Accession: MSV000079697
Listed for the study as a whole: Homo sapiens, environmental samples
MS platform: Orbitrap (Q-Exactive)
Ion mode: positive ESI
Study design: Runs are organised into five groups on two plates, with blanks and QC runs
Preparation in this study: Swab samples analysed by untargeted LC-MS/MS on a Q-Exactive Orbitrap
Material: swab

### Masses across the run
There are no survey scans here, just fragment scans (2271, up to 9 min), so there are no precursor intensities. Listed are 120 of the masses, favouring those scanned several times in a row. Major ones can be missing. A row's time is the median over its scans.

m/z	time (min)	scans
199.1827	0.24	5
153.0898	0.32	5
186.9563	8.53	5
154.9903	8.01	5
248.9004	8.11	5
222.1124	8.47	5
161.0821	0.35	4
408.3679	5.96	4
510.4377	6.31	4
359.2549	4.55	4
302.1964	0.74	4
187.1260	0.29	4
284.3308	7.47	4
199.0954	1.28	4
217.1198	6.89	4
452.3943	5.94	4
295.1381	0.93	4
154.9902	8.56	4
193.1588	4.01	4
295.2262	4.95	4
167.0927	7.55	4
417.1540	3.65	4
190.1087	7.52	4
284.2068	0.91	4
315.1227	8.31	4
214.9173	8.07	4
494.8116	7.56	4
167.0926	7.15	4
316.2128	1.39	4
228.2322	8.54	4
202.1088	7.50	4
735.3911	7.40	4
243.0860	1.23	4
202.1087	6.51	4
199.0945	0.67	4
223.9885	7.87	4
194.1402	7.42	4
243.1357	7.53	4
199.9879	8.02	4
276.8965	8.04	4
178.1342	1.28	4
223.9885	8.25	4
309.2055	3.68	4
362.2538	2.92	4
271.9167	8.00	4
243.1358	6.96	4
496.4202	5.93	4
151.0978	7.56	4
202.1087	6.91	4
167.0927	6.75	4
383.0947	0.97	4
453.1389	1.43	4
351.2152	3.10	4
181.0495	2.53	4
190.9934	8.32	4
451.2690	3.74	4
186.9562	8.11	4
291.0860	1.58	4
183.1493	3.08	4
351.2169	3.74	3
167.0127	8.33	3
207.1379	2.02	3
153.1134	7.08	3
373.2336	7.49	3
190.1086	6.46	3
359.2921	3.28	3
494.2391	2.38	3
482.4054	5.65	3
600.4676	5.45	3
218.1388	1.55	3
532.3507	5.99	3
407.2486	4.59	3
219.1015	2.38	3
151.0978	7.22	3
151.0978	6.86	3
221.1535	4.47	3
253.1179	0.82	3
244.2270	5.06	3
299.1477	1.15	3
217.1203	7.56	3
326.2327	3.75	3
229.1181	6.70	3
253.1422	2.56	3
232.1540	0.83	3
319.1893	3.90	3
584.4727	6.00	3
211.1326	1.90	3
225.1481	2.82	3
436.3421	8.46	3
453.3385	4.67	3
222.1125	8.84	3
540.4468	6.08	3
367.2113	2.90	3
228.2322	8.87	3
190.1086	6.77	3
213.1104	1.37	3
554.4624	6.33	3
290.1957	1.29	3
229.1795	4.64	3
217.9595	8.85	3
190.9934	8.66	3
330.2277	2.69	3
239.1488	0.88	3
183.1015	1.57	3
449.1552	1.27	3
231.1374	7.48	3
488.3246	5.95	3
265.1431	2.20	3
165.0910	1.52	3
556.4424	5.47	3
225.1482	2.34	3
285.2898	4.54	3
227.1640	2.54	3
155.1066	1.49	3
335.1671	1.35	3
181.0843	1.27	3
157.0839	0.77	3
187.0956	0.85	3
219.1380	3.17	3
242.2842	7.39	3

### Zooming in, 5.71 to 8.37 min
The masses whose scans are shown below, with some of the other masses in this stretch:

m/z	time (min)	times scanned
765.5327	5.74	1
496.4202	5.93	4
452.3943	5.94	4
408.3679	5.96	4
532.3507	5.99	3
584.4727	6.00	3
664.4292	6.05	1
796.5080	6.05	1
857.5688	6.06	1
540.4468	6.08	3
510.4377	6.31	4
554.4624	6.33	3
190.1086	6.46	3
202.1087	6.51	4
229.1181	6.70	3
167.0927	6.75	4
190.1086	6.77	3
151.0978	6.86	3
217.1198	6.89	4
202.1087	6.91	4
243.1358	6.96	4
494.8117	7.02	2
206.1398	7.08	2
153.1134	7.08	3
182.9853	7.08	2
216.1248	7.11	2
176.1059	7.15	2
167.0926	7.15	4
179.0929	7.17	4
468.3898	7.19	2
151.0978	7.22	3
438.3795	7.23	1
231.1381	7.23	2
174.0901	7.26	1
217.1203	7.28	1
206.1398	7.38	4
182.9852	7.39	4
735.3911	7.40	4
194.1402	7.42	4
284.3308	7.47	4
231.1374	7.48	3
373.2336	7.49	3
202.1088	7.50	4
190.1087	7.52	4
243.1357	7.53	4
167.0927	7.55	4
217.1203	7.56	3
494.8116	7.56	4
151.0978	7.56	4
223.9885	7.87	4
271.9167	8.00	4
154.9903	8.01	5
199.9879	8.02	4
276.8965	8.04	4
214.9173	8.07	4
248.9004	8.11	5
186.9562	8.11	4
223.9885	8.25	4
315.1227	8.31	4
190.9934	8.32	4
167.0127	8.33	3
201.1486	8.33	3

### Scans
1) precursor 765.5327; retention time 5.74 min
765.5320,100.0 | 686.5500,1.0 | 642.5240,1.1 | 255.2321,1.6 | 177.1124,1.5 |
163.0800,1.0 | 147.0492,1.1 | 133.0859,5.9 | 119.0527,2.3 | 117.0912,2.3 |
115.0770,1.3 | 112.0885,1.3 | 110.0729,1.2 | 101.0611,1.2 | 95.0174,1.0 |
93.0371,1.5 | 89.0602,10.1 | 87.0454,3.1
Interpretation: C38H78NaO13+; most likely C38H78O13 as [M+Na]+. No structure assigned. Class: Organooxygen compounds. This ion alone may not settle the call.
Peaks: 89.0602 C4H9O2+; 117.0912 C6H13O2+; 133.0859 C6H13O3+; 177.1124 C8H17O4+; 255.2321 C16H31O2+; 765.5320 precursor

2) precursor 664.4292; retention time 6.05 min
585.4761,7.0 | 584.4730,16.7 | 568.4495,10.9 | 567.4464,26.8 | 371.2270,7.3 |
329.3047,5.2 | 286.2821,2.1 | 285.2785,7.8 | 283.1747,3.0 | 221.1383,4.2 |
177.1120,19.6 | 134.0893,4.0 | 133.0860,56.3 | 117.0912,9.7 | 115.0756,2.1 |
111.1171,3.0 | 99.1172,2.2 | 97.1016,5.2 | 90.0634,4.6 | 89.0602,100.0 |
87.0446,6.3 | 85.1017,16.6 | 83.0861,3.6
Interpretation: [M+NH4]+ of C30H62O12S; a weak lead is CCCCCCCCCCCCCCOCCOCCOCCOCCOCCOCCOCCOCCOS(=O)(=O)O or something close to it.
Peaks: 85.1017 C6H13+; 87.0446 C4H7O2+; 89.0602 C4H9O2+; 97.1016 C7H13+; 117.0912 C6H13O2+; 133.0860 C6H13O3+; 177.1120 C8H17O4+; 221.1383 C10H21O5+; 285.2785 C18H37O2+; 329.3047 C20H41O3+; 371.2270 C16H35O9+; 567.4464 C30H63O9+

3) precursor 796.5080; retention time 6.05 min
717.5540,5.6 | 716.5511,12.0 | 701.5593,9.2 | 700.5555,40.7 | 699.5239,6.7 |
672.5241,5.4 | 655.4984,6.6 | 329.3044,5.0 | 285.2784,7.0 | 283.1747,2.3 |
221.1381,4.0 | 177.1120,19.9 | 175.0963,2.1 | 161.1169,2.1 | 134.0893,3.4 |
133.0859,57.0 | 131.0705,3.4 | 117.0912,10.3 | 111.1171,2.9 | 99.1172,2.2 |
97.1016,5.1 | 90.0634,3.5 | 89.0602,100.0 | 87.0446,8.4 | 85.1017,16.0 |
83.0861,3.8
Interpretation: [M+NH4]+ of C36H74O15S; a weak lead is CCCCCCCCCCCCCCOCCOCCOCCOCCOCCOCCOCCOCCOCCOCCOCCOS(=O)(=O)O or something close to it.
Peaks: 85.1017 C6H13+; 87.0446 C4H7O2+; 89.0602 C4H9O2+; 97.1016 C7H13+; 117.0912 C6H13O2+; 133.0859 C6H13O3+; 177.1120 C8H17O4+; 221.1381 C10H21O5+; 285.2784 C18H37O2+; 329.3044 C20H41O3+; 655.4984 C34H71O11+; 699.5239 C36H75O12+

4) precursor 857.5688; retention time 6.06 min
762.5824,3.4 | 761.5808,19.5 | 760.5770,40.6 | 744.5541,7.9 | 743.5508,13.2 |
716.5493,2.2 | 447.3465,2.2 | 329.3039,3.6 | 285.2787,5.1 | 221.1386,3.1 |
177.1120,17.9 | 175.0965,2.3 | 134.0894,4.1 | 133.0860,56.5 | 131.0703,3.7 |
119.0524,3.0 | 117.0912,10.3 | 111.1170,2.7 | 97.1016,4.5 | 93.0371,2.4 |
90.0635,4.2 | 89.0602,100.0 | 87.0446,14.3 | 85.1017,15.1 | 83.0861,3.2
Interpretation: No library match. No confident formula. Small ions: 133.0860 C6H13O3+, 117.0912 C6H13O2+, 89.0602 C4H9O2+, 87.0446 C4H7O2+, 85.1017 C6H13+.

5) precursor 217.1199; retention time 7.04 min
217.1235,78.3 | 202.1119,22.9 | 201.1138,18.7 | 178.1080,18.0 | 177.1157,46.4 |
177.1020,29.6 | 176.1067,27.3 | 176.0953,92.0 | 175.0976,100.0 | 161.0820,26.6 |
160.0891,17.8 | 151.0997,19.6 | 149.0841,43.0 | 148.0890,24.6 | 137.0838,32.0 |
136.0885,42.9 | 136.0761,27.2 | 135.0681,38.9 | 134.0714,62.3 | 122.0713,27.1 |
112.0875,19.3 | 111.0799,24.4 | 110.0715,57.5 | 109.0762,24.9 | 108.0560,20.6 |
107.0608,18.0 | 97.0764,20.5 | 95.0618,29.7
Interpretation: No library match. No confident formula. Small ions: 161.0820 C8H9N4+, 134.0714 C7H8N3+, 122.0713 C6H8N3+, 110.0715 C5H8N3+, 109.0762 C6H9N2+, 108.0560 C5H6N3+, 97.0764 C5H9N2+.

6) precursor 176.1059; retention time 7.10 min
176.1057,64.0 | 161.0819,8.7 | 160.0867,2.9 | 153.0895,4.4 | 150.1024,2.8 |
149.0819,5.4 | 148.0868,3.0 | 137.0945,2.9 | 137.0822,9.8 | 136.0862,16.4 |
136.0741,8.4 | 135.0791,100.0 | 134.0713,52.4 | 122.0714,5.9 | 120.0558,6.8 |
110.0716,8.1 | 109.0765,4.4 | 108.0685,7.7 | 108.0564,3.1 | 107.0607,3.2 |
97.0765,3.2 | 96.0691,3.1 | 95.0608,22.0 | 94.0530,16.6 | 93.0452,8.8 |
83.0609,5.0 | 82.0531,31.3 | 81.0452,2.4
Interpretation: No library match. No confident formula. Small ions: 137.0822 C6H9N4+, 134.0713 C7H8N3+, 122.0714 C6H8N3+, 120.0558 C6H6N3+, 110.0716 C5H8N3+.

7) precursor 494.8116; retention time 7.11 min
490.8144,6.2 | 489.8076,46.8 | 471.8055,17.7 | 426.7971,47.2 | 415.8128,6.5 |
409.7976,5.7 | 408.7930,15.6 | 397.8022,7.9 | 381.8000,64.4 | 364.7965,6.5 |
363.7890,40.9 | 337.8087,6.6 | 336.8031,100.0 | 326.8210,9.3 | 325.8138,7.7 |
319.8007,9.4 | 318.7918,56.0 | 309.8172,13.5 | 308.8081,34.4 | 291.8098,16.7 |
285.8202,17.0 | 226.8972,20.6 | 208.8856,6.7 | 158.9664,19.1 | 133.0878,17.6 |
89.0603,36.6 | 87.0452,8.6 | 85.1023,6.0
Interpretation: Reads as inorganic or metal-containing ion.

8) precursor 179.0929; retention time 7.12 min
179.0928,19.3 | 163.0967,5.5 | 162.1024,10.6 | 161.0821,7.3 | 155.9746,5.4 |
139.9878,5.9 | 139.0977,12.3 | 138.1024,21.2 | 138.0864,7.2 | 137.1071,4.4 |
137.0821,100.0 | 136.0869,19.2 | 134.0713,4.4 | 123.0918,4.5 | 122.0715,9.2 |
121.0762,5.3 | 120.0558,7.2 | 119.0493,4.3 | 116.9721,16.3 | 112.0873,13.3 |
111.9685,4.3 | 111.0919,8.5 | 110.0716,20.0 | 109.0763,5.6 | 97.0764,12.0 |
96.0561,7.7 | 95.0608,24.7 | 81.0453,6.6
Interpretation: C8H11N4O+; most likely C8H10N4O as [M+H]+. No structure assigned.
Peaks: 81.0453 C4H5N2+; 95.0608 C5H7N2+; 96.0561 C4H6N3+; 97.0764 C5H9N2+; 109.0763 C6H9N2+; 110.0716 C5H8N3+; 111.0919 C6H11N2+; 112.0873 C5H10N3+; 120.0558 C6H6N3+; 121.0762 C7H9N2+; 122.0715 C6H8N3+; 123.0918 C7H11N2+; 134.0713 C7H8N3+; 136.0869 C7H10N3+; 137.0821 C6H9N4+; 161.0821 C8H9N4+; 179.0928 precursor

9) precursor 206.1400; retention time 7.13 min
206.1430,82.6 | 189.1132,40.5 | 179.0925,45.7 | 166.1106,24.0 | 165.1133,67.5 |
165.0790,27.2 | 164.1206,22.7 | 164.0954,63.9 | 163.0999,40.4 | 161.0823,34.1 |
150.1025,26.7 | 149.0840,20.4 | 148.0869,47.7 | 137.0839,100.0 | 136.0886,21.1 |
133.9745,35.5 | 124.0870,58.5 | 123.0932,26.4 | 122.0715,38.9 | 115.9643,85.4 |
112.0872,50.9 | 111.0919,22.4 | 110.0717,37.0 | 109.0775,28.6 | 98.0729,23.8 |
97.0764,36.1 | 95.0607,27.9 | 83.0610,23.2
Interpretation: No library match. No confident formula. Losses from the precursor: NH3 to 189.1132, C2H7N to 161.0823. Small ions: 165.1133 C8H13N4+, 161.0823 C8H9N4+, 150.1025 C8H12N3+, 148.0869 C8H10N3+, 124.0870 C6H10N3+, 122.0715 C6H8N3+, 112.0872 C5H10N3+, 111.0919 C6H11N2+, 110.0717 C5H8N3+, 97.0764 C5H9N2+, 95.0607 C5H7N2+, 83.0610 C4H7N2+.

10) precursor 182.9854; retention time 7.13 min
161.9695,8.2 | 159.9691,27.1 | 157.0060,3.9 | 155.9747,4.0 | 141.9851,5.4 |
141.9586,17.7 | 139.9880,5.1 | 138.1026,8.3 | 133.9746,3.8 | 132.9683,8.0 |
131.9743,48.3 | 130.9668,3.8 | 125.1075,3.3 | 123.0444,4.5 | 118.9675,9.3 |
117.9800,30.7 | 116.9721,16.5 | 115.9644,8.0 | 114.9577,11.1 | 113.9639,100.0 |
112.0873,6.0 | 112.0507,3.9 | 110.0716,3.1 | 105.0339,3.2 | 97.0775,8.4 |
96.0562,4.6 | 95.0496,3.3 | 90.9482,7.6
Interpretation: Reads as inorganic or metal-containing ion.

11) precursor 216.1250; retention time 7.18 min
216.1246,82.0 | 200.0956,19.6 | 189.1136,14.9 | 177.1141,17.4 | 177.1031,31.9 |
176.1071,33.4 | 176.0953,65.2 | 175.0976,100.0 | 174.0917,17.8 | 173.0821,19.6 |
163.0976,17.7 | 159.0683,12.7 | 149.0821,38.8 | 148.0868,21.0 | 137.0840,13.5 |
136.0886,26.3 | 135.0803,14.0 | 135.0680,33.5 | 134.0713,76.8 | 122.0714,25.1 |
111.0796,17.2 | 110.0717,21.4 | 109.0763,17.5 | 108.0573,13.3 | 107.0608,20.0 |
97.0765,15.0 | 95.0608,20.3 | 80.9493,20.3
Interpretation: Ion formula C11H14N5+; adduct and structure open. A better scan would help confirm this.
Peaks: 95.0608 C5H7N2+; 97.0765 C5H9N2+; 107.0608 C6H7N2+; 109.0763 C6H9N2+; 110.0717 C5H8N3+; 122.0714 C6H8N3+; 134.0713 C7H8N3+; 148.0868 C8H10N3+; 149.0821 C7H9N4+; 163.0976 C8H11N4+; 173.0821 C9H9N4+; 175.0976 C9H11N4+; 189.1136 C10H13N4+; 216.1246 precursor

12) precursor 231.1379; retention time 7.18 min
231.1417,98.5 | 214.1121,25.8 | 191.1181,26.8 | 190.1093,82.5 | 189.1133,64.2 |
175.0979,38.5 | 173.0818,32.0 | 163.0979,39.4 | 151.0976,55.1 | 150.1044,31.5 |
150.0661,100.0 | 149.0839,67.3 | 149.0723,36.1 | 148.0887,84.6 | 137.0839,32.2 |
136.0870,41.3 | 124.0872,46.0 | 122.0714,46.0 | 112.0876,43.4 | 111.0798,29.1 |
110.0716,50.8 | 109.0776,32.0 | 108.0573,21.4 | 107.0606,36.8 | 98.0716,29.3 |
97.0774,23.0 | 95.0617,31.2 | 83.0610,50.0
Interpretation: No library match. No confident formula. Losses from the precursor: NH3 to 214.1121. Small ions: 124.0872 C6H10N3+, 110.0716 C5H8N3+, 98.0716 C4H8N3+, 83.0610 C4H7N2+.

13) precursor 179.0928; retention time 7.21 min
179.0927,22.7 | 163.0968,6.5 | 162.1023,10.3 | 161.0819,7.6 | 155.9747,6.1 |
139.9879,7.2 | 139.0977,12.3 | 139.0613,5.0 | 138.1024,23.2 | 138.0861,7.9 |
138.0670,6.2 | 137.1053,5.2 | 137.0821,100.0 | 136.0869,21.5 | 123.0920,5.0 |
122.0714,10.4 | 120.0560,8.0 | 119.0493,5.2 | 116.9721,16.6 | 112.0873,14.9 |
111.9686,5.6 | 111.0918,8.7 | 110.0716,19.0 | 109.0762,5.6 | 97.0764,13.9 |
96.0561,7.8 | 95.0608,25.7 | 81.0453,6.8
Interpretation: C8H11N4O+; most likely C8H10N4O as [M+H]+. No structure assigned.
Peaks: 81.0453 C4H5N2+; 95.0608 C5H7N2+; 96.0561 C4H6N3+; 97.0764 C5H9N2+; 109.0762 C6H9N2+; 110.0716 C5H8N3+; 111.0918 C6H11N2+; 112.0873 C5H10N3+; 120.0560 C6H6N3+; 122.0714 C6H8N3+; 123.0920 C7H11N2+; 136.0869 C7H10N3+; 137.0821 C6H9N4+; 138.0670 C6H8N3O+; 139.0613 C5H7N4O+; 161.0819 C8H9N4+; 179.0927 precursor

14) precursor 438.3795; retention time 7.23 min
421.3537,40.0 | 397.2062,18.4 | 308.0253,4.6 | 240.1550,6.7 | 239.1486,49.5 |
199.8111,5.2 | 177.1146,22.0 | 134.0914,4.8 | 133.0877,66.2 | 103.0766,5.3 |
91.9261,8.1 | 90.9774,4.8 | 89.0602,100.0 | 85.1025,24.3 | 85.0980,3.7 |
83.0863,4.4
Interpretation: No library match. No confident formula. Losses from the precursor: NH3 to 421.3537. Small ions: 89.0602 C4H9O2+.

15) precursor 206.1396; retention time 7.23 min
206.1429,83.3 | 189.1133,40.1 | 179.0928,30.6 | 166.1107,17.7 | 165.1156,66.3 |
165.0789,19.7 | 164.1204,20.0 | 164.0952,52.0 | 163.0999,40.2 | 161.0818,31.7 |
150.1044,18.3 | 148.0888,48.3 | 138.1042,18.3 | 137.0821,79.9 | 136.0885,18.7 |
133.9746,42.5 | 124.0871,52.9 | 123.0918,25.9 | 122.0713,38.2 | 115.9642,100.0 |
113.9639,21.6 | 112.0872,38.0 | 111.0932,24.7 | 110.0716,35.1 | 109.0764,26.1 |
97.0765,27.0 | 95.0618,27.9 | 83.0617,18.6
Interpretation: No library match. No confident formula. Losses from the precursor: NH3 to 189.1133, C2H7N to 161.0818. Small ions: 137.0821 C6H9N4+, 124.0871 C6H10N3+, 123.0918 C7H11N2+, 122.0713 C6H8N3+, 112.0872 C5H10N3+, 110.0716 C5H8N3+, 109.0764 C6H9N2+, 97.0765 C5H9N2+.

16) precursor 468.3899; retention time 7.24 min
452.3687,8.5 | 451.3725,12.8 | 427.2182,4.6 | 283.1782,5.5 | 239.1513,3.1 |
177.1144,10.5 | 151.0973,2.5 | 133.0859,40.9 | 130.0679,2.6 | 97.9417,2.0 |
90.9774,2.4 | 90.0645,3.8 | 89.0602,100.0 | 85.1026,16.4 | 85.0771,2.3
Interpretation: Best ion formula, uncertain: C24H54NO7+. The call may need more than this one scan.

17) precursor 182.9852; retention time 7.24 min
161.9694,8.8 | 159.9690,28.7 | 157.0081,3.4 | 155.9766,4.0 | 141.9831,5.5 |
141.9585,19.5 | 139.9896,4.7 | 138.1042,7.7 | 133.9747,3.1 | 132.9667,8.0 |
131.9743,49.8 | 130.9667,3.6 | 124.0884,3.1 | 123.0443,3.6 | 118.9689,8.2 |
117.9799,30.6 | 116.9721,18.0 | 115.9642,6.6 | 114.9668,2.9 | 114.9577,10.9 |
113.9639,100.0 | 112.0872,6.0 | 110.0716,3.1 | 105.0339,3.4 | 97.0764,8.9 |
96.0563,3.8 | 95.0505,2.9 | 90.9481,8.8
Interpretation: Reads as inorganic or metal-containing ion.

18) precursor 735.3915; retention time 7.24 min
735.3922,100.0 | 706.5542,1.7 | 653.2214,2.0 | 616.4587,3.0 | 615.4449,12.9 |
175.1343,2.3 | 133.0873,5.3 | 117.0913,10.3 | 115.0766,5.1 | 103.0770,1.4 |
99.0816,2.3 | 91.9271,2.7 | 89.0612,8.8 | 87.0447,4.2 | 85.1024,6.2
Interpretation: Best ion formula, uncertain: C37H60NaO13+.

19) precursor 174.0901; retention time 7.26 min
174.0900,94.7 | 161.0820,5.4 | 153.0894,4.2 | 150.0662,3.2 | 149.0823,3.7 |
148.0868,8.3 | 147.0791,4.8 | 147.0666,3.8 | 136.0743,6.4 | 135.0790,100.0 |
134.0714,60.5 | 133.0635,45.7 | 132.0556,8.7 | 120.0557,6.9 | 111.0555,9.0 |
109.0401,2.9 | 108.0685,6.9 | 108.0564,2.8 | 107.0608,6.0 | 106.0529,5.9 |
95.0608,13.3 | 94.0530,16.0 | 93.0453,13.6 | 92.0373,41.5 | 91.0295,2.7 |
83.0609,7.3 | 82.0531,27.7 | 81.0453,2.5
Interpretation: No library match. No confident formula. Small ions: 161.0820 C8H9N4+, 134.0714 C7H8N3+, 132.0556 C7H6N3+, 120.0557 C6H6N3+, 107.0608 C6H7N2+.

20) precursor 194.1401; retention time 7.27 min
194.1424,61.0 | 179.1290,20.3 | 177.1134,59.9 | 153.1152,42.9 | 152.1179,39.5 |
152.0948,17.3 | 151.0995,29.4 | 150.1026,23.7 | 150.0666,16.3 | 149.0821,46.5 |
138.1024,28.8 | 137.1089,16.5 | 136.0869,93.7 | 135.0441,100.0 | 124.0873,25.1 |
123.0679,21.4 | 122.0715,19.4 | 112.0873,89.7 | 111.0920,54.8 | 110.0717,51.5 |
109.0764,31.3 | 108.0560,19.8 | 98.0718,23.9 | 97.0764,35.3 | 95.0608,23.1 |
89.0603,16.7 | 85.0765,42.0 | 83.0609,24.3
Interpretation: Ion formula C9H16N5+; adduct and structure open.
Peaks: 83.0609 C4H7N2+; 85.0765 C4H9N2+; 95.0608 C5H7N2+; 97.0764 C5H9N2+; 98.0718 C4H8N3+; 108.0560 C5H6N3+; 109.0764 C6H9N2+; 110.0717 C5H8N3+; 111.0920 C6H11N2+; 112.0873 C5H10N3+; 122.0715 C6H8N3+; 124.0873 C6H10N3+; 136.0869 C7H10N3+; 138.1024 C7H12N3+; 149.0821 C7H9N4+; 150.1026 C8H12N3+; 152.1179 C8H14N3+; 194.1424 precursor

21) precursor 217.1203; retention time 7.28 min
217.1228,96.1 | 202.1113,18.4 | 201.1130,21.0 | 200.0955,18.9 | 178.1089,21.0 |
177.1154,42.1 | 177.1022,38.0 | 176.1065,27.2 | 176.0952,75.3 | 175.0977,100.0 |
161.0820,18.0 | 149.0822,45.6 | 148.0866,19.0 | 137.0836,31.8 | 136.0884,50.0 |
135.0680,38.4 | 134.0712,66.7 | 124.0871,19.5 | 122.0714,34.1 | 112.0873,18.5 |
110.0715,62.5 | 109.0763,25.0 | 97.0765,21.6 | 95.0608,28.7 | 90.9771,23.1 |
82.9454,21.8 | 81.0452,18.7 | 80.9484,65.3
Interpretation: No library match. No confident formula. Small ions: 161.0820 C8H9N4+, 149.0822 C7H9N4+, 148.0866 C8H10N3+, 134.0712 C7H8N3+, 124.0871 C6H10N3+, 122.0714 C6H8N3+, 112.0873 C5H10N3+, 110.0715 C5H8N3+, 109.0763 C6H9N2+, 97.0765 C5H9N2+, 95.0608 C5H7N2+, 81.0452 C4H5N2+.

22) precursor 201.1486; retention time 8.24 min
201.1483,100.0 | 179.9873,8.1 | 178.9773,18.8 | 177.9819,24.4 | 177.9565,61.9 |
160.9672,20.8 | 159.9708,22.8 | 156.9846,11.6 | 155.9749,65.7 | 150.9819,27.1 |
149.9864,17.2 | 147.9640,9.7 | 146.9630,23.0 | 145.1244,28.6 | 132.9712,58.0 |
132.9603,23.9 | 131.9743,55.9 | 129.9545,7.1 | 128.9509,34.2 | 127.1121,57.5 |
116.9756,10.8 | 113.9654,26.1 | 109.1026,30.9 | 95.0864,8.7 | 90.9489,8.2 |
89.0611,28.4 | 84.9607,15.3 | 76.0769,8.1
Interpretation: Best ion formula, uncertain: C11H21O3+. Much of the strong signal is not assigned to this ion.

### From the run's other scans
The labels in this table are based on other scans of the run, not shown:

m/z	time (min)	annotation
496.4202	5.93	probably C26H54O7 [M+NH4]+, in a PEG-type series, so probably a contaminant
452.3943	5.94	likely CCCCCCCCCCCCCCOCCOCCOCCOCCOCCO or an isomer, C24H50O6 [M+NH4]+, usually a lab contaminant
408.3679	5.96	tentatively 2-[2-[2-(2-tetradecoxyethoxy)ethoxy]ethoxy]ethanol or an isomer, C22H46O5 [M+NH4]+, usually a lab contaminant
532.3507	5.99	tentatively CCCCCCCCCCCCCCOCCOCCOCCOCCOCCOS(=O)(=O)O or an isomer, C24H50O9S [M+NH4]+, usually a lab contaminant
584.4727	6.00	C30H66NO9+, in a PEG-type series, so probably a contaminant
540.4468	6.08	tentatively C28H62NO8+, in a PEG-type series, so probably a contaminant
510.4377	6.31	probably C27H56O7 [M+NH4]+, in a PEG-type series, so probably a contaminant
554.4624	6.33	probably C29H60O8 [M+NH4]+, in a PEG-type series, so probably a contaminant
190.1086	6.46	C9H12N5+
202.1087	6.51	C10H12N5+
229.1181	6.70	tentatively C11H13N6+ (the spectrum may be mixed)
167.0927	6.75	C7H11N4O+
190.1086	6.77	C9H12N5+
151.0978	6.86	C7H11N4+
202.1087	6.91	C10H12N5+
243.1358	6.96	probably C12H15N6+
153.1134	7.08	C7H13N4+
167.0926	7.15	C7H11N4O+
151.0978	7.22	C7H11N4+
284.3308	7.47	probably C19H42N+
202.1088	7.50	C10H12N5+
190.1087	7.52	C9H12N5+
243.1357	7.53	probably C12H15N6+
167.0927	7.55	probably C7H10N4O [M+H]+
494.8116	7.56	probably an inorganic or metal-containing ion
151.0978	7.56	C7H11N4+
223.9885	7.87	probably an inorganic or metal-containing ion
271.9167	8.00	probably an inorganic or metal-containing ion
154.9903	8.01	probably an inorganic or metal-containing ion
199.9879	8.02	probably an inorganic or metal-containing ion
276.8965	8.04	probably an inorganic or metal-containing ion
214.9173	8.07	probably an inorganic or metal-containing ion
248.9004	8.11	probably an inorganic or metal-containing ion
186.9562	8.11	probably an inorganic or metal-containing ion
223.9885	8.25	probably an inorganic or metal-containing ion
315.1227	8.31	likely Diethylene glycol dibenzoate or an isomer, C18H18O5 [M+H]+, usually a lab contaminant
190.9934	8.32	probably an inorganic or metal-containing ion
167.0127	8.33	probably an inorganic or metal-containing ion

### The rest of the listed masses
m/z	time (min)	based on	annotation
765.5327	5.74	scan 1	probably C38H78O13 [M+Na]+
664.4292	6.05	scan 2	tentatively CCCCCCCCCCCCCCOCCOCCOCCOCCOCCOCCOCCOCCOS(=O)(=O)O or an isomer, C30H62O12S [M+NH4]+, usually a lab contaminant
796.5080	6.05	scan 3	tentatively CCCCCCCCCCCCCCOCCOCCOCCOCCOCCOCCOCCOCCOCCOCCOCCOS(=O)(=O)O or an isomer, C36H74O15S [M+NH4]+, usually a lab contaminant
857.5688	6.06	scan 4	unassigned
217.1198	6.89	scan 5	unassigned
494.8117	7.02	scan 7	probably an inorganic or metal-containing ion
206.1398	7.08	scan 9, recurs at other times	unassigned (perhaps background, or a peak's tail)
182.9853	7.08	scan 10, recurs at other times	probably an inorganic or metal-containing ion (perhaps background, or a peak's tail)
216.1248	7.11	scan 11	probably C11H14N5+
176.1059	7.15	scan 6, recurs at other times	unassigned (perhaps background, or a peak's tail)
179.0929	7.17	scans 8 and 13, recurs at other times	probably C8H10N4O [M+H]+ (perhaps background, or a peak's tail)
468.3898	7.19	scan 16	tentatively C24H54NO7+
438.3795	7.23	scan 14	unassigned
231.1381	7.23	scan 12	unassigned
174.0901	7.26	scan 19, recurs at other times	unassigned (perhaps background, or a peak's tail)
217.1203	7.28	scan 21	unassigned
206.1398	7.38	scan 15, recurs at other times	unassigned (perhaps background, or a peak's tail)
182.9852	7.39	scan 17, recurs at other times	probably an inorganic or metal-containing ion (perhaps background, or a peak's tail)
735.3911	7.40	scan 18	tentatively C37H60NaO13+
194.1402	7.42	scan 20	C9H16N5+
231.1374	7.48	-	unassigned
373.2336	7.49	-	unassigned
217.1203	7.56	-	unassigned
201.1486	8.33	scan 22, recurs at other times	tentatively C11H21O3+ (the spectrum may be mixed) (perhaps background, or a peak's tail)